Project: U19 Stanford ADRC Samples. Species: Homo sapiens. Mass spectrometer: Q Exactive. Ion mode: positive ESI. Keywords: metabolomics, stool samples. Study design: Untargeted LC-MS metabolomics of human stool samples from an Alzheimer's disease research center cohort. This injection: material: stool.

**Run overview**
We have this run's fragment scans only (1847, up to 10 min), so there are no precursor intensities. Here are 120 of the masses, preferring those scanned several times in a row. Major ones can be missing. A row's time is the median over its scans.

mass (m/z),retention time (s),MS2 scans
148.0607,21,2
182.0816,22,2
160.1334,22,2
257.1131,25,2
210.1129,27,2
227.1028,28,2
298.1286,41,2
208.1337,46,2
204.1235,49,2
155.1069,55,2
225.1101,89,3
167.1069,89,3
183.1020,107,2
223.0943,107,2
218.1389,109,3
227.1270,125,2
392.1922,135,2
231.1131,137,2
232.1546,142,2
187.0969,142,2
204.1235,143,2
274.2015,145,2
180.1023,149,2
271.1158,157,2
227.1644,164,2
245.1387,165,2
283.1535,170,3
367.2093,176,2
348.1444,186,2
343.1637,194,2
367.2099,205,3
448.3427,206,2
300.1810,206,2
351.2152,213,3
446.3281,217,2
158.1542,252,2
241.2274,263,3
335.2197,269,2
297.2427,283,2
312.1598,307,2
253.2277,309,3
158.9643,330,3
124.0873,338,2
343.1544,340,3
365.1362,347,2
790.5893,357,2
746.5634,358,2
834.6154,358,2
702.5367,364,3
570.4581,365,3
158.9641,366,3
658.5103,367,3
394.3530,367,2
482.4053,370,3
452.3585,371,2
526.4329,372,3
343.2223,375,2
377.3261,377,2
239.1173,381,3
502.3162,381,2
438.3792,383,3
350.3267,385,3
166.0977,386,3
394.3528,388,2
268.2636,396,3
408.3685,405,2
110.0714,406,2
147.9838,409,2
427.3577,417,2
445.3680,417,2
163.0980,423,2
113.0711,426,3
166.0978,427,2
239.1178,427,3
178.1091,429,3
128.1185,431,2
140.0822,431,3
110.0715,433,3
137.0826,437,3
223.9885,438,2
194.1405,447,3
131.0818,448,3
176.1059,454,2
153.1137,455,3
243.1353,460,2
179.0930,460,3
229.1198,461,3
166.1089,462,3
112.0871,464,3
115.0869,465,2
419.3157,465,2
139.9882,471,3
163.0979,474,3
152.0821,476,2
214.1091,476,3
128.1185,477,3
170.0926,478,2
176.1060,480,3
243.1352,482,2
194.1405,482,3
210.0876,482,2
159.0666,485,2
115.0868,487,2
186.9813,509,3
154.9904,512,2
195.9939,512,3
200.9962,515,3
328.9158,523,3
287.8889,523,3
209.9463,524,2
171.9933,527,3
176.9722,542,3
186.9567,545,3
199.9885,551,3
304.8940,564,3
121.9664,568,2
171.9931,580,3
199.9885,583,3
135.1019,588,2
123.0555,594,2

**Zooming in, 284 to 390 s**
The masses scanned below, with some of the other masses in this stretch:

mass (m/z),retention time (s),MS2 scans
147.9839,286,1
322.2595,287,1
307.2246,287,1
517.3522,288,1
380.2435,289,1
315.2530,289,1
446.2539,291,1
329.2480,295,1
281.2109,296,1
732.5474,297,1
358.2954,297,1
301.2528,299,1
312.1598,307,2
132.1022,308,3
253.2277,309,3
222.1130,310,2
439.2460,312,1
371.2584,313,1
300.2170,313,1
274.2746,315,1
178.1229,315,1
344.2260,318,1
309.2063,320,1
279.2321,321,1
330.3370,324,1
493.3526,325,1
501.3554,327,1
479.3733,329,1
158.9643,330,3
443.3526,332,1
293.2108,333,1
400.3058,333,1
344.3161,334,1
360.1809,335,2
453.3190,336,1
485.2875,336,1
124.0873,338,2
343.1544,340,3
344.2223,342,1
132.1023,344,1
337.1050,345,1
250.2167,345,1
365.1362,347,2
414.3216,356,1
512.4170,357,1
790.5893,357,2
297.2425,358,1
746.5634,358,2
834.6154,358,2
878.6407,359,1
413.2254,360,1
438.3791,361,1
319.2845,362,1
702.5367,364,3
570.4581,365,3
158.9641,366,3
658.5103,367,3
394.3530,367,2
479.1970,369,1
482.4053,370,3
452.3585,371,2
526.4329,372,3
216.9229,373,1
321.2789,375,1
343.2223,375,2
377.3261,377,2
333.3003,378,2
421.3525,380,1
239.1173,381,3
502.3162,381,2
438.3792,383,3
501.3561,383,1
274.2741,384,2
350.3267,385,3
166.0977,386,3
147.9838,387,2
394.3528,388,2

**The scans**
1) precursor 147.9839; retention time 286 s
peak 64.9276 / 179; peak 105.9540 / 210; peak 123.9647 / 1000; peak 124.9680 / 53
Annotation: Reads as inorganic or metal-containing ion.

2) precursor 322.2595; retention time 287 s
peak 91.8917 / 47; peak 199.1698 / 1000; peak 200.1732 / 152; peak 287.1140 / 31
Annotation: Likely formula C16H32O5 ([M+NH4]+, ion C16H36NO5+). Some main peaks are unassigned, so the spectrum may be mixed.

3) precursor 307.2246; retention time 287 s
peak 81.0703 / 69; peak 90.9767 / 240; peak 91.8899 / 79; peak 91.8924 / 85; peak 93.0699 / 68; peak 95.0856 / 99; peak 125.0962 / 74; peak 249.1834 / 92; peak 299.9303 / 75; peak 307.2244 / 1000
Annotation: Best ion formula, uncertain: C17H32NaO3+. May be an in-source fragment.

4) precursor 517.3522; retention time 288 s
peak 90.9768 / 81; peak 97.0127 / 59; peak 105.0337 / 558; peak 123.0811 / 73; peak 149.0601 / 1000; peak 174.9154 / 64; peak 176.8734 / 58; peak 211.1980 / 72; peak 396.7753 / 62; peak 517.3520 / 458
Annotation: Best ion formula, uncertain: C31H49O6+. A better scan would help confirm this.
Chance of each structure for C31H48O6 [M+H]+: Fusidic acid, CC(=O)OC1CC2(C)C(CC(O)C3C4(C)CCC(O)C(C)C4CCC32C)C1=C(CCC=C(C)C)C(=O)O: 0.15; not listed: 0.85
Annotated peaks: 105.0337 C7H5O+; 123.0811 C8H11O+; 149.0601 C9H9O2+; 517.3520 precursor

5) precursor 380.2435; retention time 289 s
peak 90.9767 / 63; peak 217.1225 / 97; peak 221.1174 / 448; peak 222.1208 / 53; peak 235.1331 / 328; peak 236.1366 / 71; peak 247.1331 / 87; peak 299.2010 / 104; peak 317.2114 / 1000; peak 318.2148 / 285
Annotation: Likely formula C21H30O5 ([M+NH4]+, ion C21H34NO5+). Likely class: Prenol lipids.
Annotated peaks: 217.1225 C14H17O2+; 221.1174 C13H17O3+; 235.1331 C14H19O3+; 247.1331 C15H19O3+; 299.2010 C20H27O2+; 317.2114 C20H29O3+ (CH5NO2 lost)

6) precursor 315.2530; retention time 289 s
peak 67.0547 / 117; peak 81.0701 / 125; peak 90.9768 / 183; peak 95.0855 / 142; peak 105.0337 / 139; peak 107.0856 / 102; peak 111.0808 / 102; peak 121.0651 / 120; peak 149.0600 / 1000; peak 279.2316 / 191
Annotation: Composition C18H35O4+; not identified further.

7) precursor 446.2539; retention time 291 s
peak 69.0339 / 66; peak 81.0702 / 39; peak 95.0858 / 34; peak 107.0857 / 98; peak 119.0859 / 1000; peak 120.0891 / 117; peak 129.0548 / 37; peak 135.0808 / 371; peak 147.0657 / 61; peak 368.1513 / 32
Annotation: Likely formula C25H32O6 ([M+NH4]+, ion C25H36NO6+).
Chance of each structure for C25H32O6 [M+NH4]+: Cc1ccc(C2OC(C(O)CO)C3OC(c4ccc(C)c(C)c4)OC(C)C3O2)cc1C: 0.13; Cc1ccc(C2OC3COC(c4ccc(C(C)C)cc4)OC3C(C(O)CO)O2)cc1C: 0.09; Cc1ccc(C2OCC3OC(c4ccc(C(C)C)cc4)OC(C(O)CO)C3O2)cc1C: 0.05; not listed: 0.73
Annotated peaks: 69.0339 C4H5O+; 107.0857 C8H11+; 119.0859 C9H11+; 135.0808 C9H11O+; 147.0657 C6H11O4+

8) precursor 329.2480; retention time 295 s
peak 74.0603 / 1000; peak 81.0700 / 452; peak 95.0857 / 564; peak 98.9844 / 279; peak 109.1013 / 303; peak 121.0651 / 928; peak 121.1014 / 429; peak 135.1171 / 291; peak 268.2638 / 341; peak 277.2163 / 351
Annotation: Best ion formula, uncertain: C22H33O2+.
Chance of each structure for C22H32O2 [M+H]+: CC(CO)C1CCC2C3CCC4=CC(=O)C=CC4(C)C3CCC12C: 0.38; not listed: 0.62
Annotated peaks: 81.0700 C6H9+; 95.0857 C7H11+; 109.1013 C8H13+; 121.0651 C8H9O+; 121.1014 C9H13+; 135.1171 C10H15+; 277.2163 C18H29O2+ (C4H4 lost)

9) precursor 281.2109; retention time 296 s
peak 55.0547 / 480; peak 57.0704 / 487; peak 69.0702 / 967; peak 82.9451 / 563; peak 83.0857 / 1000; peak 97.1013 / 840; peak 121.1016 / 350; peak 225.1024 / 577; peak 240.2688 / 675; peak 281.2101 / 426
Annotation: Best ion formula, uncertain: C17H29O3+. This ion alone may not settle the call.
Annotated peaks: 55.0547 C4H7+; 57.0704 C4H9+; 69.0702 C5H9+; 83.0857 C6H11+; 97.1013 C7H13+; 121.1016 C9H13+; 281.2101 precursor

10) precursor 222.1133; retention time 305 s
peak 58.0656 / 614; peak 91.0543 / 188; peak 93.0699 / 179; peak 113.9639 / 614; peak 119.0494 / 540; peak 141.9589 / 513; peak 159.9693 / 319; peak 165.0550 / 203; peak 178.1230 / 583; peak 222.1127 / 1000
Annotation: Composition C12H16NO3+; not identified further.
Annotated peaks: 58.0656 C3H8N+; 91.0543 C7H7+; 93.0699 C7H9+; 119.0494 C8H7O+; 165.0550 C9H9O3+ (C3H7N lost); 178.1230 C11H16NO+ (CO2 lost); 222.1127 precursor

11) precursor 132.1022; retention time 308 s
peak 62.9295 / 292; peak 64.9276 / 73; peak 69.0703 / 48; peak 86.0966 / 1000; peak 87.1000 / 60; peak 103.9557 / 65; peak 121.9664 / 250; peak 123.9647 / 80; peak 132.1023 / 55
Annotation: Likely formula C6H13NO2 ([M+H]+, ion C6H14NO2+). Likely class: Carboxylic acids and derivatives.
Chance of each structure for C6H13NO2 [M+H]+: Leucine, CC(C)CC(N)C(=O)O: 0.34; Isoleucine, CCC(C)C(N)C(=O)O: 0.13; not listed: 0.53
Annotated peaks: 69.0703 C5H9+ (CH5NO2 lost); 86.0966 C5H12N+ (CH2O2 lost); 132.1023 precursor

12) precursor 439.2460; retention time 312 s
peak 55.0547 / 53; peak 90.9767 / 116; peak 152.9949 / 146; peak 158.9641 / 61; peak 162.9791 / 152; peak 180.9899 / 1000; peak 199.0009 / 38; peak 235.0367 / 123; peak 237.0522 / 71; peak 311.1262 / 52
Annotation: Composition C25H36NaO5+; not identified further. This ion alone may not settle the call.
Annotated peaks: 55.0547 C4H7+; 237.0522 C13H10NaO3+; 311.1262 C17H20NaO4+

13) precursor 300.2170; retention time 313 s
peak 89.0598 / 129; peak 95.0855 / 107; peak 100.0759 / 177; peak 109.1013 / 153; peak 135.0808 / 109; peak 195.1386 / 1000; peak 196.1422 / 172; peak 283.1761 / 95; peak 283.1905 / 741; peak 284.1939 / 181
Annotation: Composition C16H30NO4+; not identified further.
Annotated peaks: 95.0855 C7H11+; 109.1013 C8H13+; 135.0808 C9H11O+; 195.1386 C12H19O2+; 283.1905 C16H27O4+ (NH3 lost)

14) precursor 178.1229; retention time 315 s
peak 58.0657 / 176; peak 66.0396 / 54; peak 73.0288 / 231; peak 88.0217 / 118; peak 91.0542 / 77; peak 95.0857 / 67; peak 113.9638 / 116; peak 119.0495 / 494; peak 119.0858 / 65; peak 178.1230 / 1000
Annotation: Composition C11H16NO+; not identified further.
Chance of each structure for C11H16NO [M]+: trimethyl(phenacyl)azanium, C[N+](C)(C)CC(=O)c1ccccc1: 0.26; (2-formylphenyl)methyl-trimethylazanium, C[N+](C)(C)Cc1ccccc1C=O: 0.20; (3-formylphenyl)methyl-trimethylazanium, C[N+](C)(C)Cc1cccc(C=O)c1: 0.13; [(E)-2-(4-hydroxyphenyl)ethenyl]-trimethylazanium, C[N+](C)(C)C=Cc1ccc(O)cc1: 0.12; (4-formylphenyl)methyl-trimethylazanium, C[N+](C)(C)Cc1ccc(C=O)cc1: 0.05; not listed: 0.24
Annotated peaks: 58.0657 C3H8N+; 91.0542 C7H7+ (C4H9NO lost); 95.0857 C7H11+ (C4H5NO lost); 119.0495 C8H7O+ (C3H9N lost); 119.0858 C9H11+ (C2H5NO lost); 178.1230 precursor

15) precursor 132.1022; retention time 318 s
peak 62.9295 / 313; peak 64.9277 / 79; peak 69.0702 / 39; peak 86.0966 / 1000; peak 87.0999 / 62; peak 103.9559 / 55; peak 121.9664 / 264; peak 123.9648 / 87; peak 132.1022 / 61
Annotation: Likely formula C6H13NO2 ([M+H]+, ion C6H14NO2+).
Chance of each structure for C6H13NO2 [M+H]+: Leucine, CC(C)CC(N)C(=O)O: 0.33; Isoleucine, CCC(C)C(N)C(=O)O: 0.13; not listed: 0.54
Annotated peaks: 86.0966 C5H12N+ (CH2O2 lost); 132.1022 precursor

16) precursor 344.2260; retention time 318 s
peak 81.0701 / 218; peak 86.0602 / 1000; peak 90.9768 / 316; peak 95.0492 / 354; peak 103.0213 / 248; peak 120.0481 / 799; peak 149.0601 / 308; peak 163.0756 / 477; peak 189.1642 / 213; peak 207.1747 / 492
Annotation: Likely formula C18H33NO3S ([M+H]+, ion C18H34NO3S+).
Annotated peaks: 81.0701 C6H9+; 86.0602 C4H8NO+; 95.0492 C6H7O+; 103.0213 C4H7OS+; 120.0481 C4H10NOS+; 149.0601 C9H9O2+; 163.0756 C10H11O2+; 189.1642 C14H21+; 207.1747 C14H23O+

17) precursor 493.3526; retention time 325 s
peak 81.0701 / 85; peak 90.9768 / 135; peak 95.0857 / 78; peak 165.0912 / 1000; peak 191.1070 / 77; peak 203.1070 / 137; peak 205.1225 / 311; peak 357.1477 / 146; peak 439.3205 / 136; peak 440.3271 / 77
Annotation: Likely formula C29H48O6 ([M+H]+, ion C29H49O6+).
Annotated peaks: 81.0701 C6H9+; 95.0857 C7H11+; 165.0912 C10H13O2+; 191.1070 C12H15O2+; 203.1070 C13H15O2+; 205.1225 C13H17O2+; 439.3205 C29H43O3+ (3 H2O lost)

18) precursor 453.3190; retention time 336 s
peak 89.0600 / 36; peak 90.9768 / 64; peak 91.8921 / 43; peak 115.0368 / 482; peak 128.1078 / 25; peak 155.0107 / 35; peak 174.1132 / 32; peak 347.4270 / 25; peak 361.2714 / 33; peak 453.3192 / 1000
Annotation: Likely formula C24H46O6 ([M+Na]+, ion C24H46NaO6+).
Annotated peaks: 115.0368 C3H8NaO3+; 361.2714 C21H38NaO3+ (C3H8O3 lost); 453.3192 precursor

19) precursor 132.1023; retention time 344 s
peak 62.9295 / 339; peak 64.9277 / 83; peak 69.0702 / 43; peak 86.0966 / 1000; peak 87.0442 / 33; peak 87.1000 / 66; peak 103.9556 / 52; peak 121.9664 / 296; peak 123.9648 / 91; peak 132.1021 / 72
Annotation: Likely formula C6H13NO2 ([M+H]+, ion C6H14NO2+).
Chance of each structure for C6H13NO2 [M+H]+: Leucine, CC(C)CC(N)C(=O)O: 0.34; Isoleucine, CCC(C)C(N)C(=O)O: 0.13; not listed: 0.53
Annotated peaks: 69.0702 C5H9+ (CH5NO2 lost); 86.0966 C5H12N+ (CH2O2 lost); 132.1021 precursor

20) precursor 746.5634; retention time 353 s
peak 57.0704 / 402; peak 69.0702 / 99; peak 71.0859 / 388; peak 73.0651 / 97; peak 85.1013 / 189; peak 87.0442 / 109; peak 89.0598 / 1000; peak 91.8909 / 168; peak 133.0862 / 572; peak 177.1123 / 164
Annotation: Likely formula C37H76O13 ([M+NH4]+, ion C37H80NO13+).
Annotated peaks: 57.0704 C4H9+; 69.0702 C5H9+; 71.0859 C5H11+; 73.0651 C4H9O+; 85.1013 C6H13+; 87.0442 C4H7O2+; 89.0598 C4H9O2+; 133.0862 C6H13O3+; 177.1123 C8H17O4+

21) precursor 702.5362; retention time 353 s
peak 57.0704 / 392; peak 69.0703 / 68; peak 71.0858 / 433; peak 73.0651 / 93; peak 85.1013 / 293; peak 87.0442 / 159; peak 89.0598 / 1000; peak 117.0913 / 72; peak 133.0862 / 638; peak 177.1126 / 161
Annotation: Likely formula C35H72O12 ([M+NH4]+, ion C35H76NO12+). Likely class: Organooxygen compounds.
Annotated peaks: 57.0704 C4H9+; 69.0703 C5H9+; 71.0858 C5H11+; 73.0651 C4H9O+; 85.1013 C6H13+; 87.0442 C4H7O2+; 89.0598 C4H9O2+; 117.0913 C6H13O2+; 133.0862 C6H13O3+; 177.1126 C8H17O4+

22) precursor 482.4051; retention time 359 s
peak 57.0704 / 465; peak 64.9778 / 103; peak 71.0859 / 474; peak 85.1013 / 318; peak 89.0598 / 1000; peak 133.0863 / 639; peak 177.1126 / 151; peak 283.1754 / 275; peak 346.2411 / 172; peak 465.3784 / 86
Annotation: Likely formula C25H52O7 ([M+NH4]+, ion C25H56NO7+). Likely class: Organooxygen compounds.
Annotated peaks: 57.0704 C4H9+; 71.0859 C5H11+; 85.1013 C6H13+; 283.1754 C12H27O7+; 465.3784 C25H53O7+ (NH3 lost)

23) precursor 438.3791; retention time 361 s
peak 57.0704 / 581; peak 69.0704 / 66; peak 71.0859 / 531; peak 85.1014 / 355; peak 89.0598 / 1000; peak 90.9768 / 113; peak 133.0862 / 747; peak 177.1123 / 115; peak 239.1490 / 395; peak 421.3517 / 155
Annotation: Likely formula C23H48O6 ([M+NH4]+, ion C23H52NO6+). Likely class: Organooxygen compounds.
Annotated peaks: 57.0704 C4H9+; 69.0704 C5H9+; 71.0859 C5H11+; 85.1014 C6H13+; 239.1490 C10H23O6+; 421.3517 C23H49O6+ (NH3 lost)

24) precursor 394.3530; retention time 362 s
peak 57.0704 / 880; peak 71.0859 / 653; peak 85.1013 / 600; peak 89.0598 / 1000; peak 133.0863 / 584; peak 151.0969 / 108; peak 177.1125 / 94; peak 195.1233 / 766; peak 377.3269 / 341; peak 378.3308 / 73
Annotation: Likely formula C21H44O5 ([M+NH4]+, ion C21H48NO5+).
Annotated peaks: 57.0704 C4H9+; 71.0859 C5H11+; 85.1013 C6H13+; 151.0969 C6H15O4+; 195.1233 C8H19O5+; 377.3269 C21H45O5+ (NH3 lost)

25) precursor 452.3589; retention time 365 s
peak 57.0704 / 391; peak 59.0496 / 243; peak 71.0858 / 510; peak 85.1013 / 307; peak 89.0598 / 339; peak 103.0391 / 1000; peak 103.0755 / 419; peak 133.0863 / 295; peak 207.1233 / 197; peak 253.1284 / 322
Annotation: Likely formula C23H46O7 ([M+NH4]+, ion C23H50NO7+). Likely class: Carboxylic acids and derivatives.
Annotated peaks: 57.0704 C4H9+; 59.0496 C3H7O+; 71.0858 C5H11+; 85.1013 C6H13+; 89.0598 C4H9O2+; 103.0391 C4H7O3+; 103.0755 C5H11O2+; 133.0863 C6H13O3+; 207.1233 C9H19O5+; 253.1284 C10H21O7+

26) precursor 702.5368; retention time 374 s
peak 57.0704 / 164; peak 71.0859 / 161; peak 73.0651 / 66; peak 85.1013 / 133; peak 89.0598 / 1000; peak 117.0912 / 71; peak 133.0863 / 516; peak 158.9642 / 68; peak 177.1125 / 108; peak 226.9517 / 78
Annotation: Likely formula C35H72O12 ([M+NH4]+, ion C35H76NO12+).
Annotated peaks: 57.0704 C4H9+; 71.0859 C5H11+; 73.0651 C4H9O+; 85.1013 C6H13+; 89.0598 C4H9O2+; 117.0912 C6H13O2+; 133.0863 C6H13O3+; 177.1125 C8H17O4+

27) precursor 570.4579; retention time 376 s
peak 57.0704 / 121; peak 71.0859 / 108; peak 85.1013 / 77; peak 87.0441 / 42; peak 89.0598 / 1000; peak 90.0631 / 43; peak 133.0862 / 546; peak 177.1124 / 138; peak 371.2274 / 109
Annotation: Likely formula C29H60O9 ([M+NH4]+, ion C29H64NO9+).
Chance of each structure for C29H60O9 [M+NH4]+: CCCCCCCCCCCC(C)OCCOCCOCCOCCOCCOCCOCCOCCO: 0.26; CCCCCCCCCCCCCOCCOCCOCCOCCOCCOCCOCCOCCO: 0.14; CCCCCCCCCCC(CC)OCCOCCOCCOCCOCCOCCOCCOCCO (in silico): 0.04; CCCCCCC(CCCCCC)OCCOCCOCCOCCOCCOCCOCCOCCO (in silico): 0.03; not listed: 0.53
Annotated peaks: 57.0704 C4H9+; 71.0859 C5H11+; 85.1013 C6H13+; 87.0441 C4H7O2+; 89.0598 C4H9O2+; 133.0862 C6H13O3+; 177.1124 C8H17O4+; 371.2274 C16H35O9+

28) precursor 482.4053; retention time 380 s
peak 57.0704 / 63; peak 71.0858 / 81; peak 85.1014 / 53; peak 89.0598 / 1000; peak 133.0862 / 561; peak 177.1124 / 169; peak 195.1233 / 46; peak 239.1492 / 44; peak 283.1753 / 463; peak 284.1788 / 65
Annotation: Likely formula C25H52O7 ([M+NH4]+, ion C25H56NO7+).
Chance of each structure for C25H52O7 [M+NH4]+: CCCCCCCCCCCCCOCCOCCOCCOCCOCCOCCO: 0.28; CCCCCCCCCCCC(C)OCCOCCOCCOCCOCCOCCO (in silico): 0.06; not listed: 0.66
Annotated peaks: 57.0704 C4H9+; 71.0858 C5H11+; 85.1014 C6H13+; 195.1233 C8H19O5+; 239.1492 C10H23O6+; 283.1753 C12H27O7+

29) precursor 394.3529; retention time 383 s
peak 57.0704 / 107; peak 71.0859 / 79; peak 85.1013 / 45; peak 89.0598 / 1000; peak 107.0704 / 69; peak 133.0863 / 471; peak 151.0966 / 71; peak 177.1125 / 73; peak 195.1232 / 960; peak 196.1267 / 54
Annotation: Likely formula C21H44O5 ([M+NH4]+, ion C21H48NO5+).
Annotated peaks: 57.0704 C4H9+; 71.0859 C5H11+; 85.1013 C6H13+; 107.0704 C4H11O3+; 151.0966 C6H15O4+; 195.1232 C8H19O5+

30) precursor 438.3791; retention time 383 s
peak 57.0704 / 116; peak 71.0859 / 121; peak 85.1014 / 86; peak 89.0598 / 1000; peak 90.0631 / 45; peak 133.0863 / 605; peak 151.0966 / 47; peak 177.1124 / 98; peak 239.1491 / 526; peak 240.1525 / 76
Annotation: Likely formula C23H48O6 ([M+NH4]+, ion C23H52NO6+).
Chance of each structure for C23H48O6 [M+NH4]+: 2-[2-[2-[2-(2-tridecoxyethoxy)ethoxy]ethoxy]ethoxy]ethanol, CCCCCCCCCCCCCOCCOCCOCCOCCOCCO: 0.13; CCCCCCCCCCCC(C)OCCOCCOCCOCCOCCO (in silico): 0.08; CCCCCCCC(CCCCC)OCCOCCOCCOCCOCCO: 0.03; not listed: 0.76
Annotated peaks: 57.0704 C4H9+; 71.0859 C5H11+; 85.1014 C6H13+; 151.0966 C6H15O4+; 239.1491 C10H23O6+

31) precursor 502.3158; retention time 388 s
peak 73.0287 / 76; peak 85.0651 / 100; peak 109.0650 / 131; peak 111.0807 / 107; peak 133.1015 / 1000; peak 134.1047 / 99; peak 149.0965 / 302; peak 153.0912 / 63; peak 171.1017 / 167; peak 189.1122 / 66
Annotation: C29H40O6, [M+NH4]+: CCCc1ccc(C2OC(C(O)CO)C3OC(c4ccc(CCC)cc4)OC(CCC)C3O2)cc1 or an isomer (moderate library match).
Annotated peaks: 85.0651 C5H9O+; 109.0650 C7H9O+; 133.1015 C10H13+; 149.0965 C10H13O+; 153.0912 C9H13O2+; 171.1017 C9H15O3+; 189.1122 C9H17O4+

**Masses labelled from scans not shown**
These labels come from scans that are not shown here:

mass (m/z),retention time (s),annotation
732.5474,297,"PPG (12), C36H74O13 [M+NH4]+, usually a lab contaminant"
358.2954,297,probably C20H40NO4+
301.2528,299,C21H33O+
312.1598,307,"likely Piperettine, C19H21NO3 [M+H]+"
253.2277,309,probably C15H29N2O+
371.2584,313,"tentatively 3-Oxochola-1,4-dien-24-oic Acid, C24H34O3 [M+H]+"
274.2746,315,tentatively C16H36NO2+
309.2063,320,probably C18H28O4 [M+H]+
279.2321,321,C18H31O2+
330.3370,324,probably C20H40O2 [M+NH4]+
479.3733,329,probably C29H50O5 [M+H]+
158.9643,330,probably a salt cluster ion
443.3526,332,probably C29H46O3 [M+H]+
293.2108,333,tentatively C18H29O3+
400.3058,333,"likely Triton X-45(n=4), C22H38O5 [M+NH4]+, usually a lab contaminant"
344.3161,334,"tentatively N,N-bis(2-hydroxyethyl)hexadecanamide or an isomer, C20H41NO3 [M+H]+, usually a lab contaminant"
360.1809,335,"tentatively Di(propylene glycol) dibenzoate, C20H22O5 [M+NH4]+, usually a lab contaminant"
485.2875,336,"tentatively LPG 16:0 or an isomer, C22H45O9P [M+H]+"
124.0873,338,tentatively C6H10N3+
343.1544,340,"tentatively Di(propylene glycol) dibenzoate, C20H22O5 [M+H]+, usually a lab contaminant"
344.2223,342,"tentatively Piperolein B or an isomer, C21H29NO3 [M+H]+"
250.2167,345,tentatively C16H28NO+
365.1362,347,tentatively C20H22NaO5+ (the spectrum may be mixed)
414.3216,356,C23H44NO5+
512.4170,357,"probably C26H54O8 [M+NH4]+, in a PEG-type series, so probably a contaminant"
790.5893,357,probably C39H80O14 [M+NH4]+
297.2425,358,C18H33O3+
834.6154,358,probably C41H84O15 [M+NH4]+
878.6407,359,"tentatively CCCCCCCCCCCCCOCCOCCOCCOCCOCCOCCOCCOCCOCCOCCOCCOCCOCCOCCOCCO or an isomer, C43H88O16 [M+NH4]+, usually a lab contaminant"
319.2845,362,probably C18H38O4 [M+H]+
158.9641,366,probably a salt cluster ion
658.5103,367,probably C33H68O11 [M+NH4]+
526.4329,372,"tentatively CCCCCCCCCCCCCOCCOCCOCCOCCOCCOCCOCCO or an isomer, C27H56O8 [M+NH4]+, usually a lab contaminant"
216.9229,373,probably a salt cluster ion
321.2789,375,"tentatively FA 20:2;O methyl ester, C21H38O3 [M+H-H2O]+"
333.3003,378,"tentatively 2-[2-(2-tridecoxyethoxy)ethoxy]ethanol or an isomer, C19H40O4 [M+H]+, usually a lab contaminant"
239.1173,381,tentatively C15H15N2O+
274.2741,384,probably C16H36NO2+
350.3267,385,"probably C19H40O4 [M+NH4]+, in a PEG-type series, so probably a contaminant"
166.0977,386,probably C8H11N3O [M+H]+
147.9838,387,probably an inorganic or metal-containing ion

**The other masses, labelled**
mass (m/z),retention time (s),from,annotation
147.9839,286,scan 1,probably an inorganic or metal-containing ion
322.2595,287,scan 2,probably C16H32O5 [M+NH4]+ (the spectrum may be mixed)
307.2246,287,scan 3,tentatively C17H32NaO3+
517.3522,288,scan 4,tentatively C31H49O6+
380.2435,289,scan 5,probably C21H30O5 [M+NH4]+
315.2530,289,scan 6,probably C18H35O4+
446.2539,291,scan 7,probably C25H32O6 [M+NH4]+
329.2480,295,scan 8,tentatively C22H33O2+
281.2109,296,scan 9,tentatively C17H29O3+
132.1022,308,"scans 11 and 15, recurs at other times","probably C6H13NO2 [M+H]+ (perhaps background, or a peak's tail)"
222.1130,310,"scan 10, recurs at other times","C12H16NO3+ (perhaps background, or a peak's tail)"
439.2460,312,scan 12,probably C25H36NaO5+
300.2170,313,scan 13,C16H30NO4+
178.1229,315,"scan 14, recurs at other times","C11H16NO+ (perhaps background, or a peak's tail)"
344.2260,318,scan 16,probably C18H33NO3S [M+H]+
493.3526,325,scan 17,probably C29H48O6 [M+H]+
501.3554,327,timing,probably [M+Na]+ of the molecule that gives 479.3733 (C29H50O5)
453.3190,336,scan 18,probably C24H46O6 [M+Na]+
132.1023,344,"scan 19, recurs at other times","probably C6H13NO2 [M+H]+ (perhaps background, or a peak's tail)"
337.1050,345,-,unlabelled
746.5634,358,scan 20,probably C37H76O13 [M+NH4]+
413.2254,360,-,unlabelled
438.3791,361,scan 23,"probably C23H48O6 [M+NH4]+, in a PEG-type series, so probably a contaminant"
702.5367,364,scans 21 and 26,probably C35H72O12 [M+NH4]+
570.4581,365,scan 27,"probably C29H60O9 [M+NH4]+, in a PEG-type series, so probably a contaminant"
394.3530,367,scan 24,"probably C21H44O5 [M+NH4]+, in a PEG-type series, so probably a contaminant"
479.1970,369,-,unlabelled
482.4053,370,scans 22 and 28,"probably C25H52O7 [M+NH4]+, in a PEG-type series, so probably a contaminant"
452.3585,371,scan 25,"probably C23H46O7 [M+NH4]+, in a PEG-type series, so probably a contaminant"
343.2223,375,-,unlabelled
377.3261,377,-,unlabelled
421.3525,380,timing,"probably [M+H]+ of the molecule that gives 438.3792 (C23H48O6), in a PEG-type series, so probably a contaminant"
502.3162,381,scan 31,"tentatively CCCc1ccc(C2OC(C(O)CO)C3OC(c4ccc(CCC)cc4)OC(CCC)C3O2)cc1 or an isomer, C29H40O6 [M+NH4]+"
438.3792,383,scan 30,"probably C23H48O6 [M+NH4]+, in a PEG-type series, so probably a contaminant"
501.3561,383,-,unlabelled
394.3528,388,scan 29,"probably C21H44O5 [M+NH4]+, in a PEG-type series, so probably a contaminant"

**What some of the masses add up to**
- At 329 s, 2 masses probably come from one molecule, C29H50O5: 479.3733 [M+H]+ and 501.3554 [M+Na]+.
- At 383 s, 2 masses probably come from one molecule, C23H48O6, in a PEG-type series, so probably a contaminant: 438.3792 [M+NH4]+ and 421.3525 [M+H]+.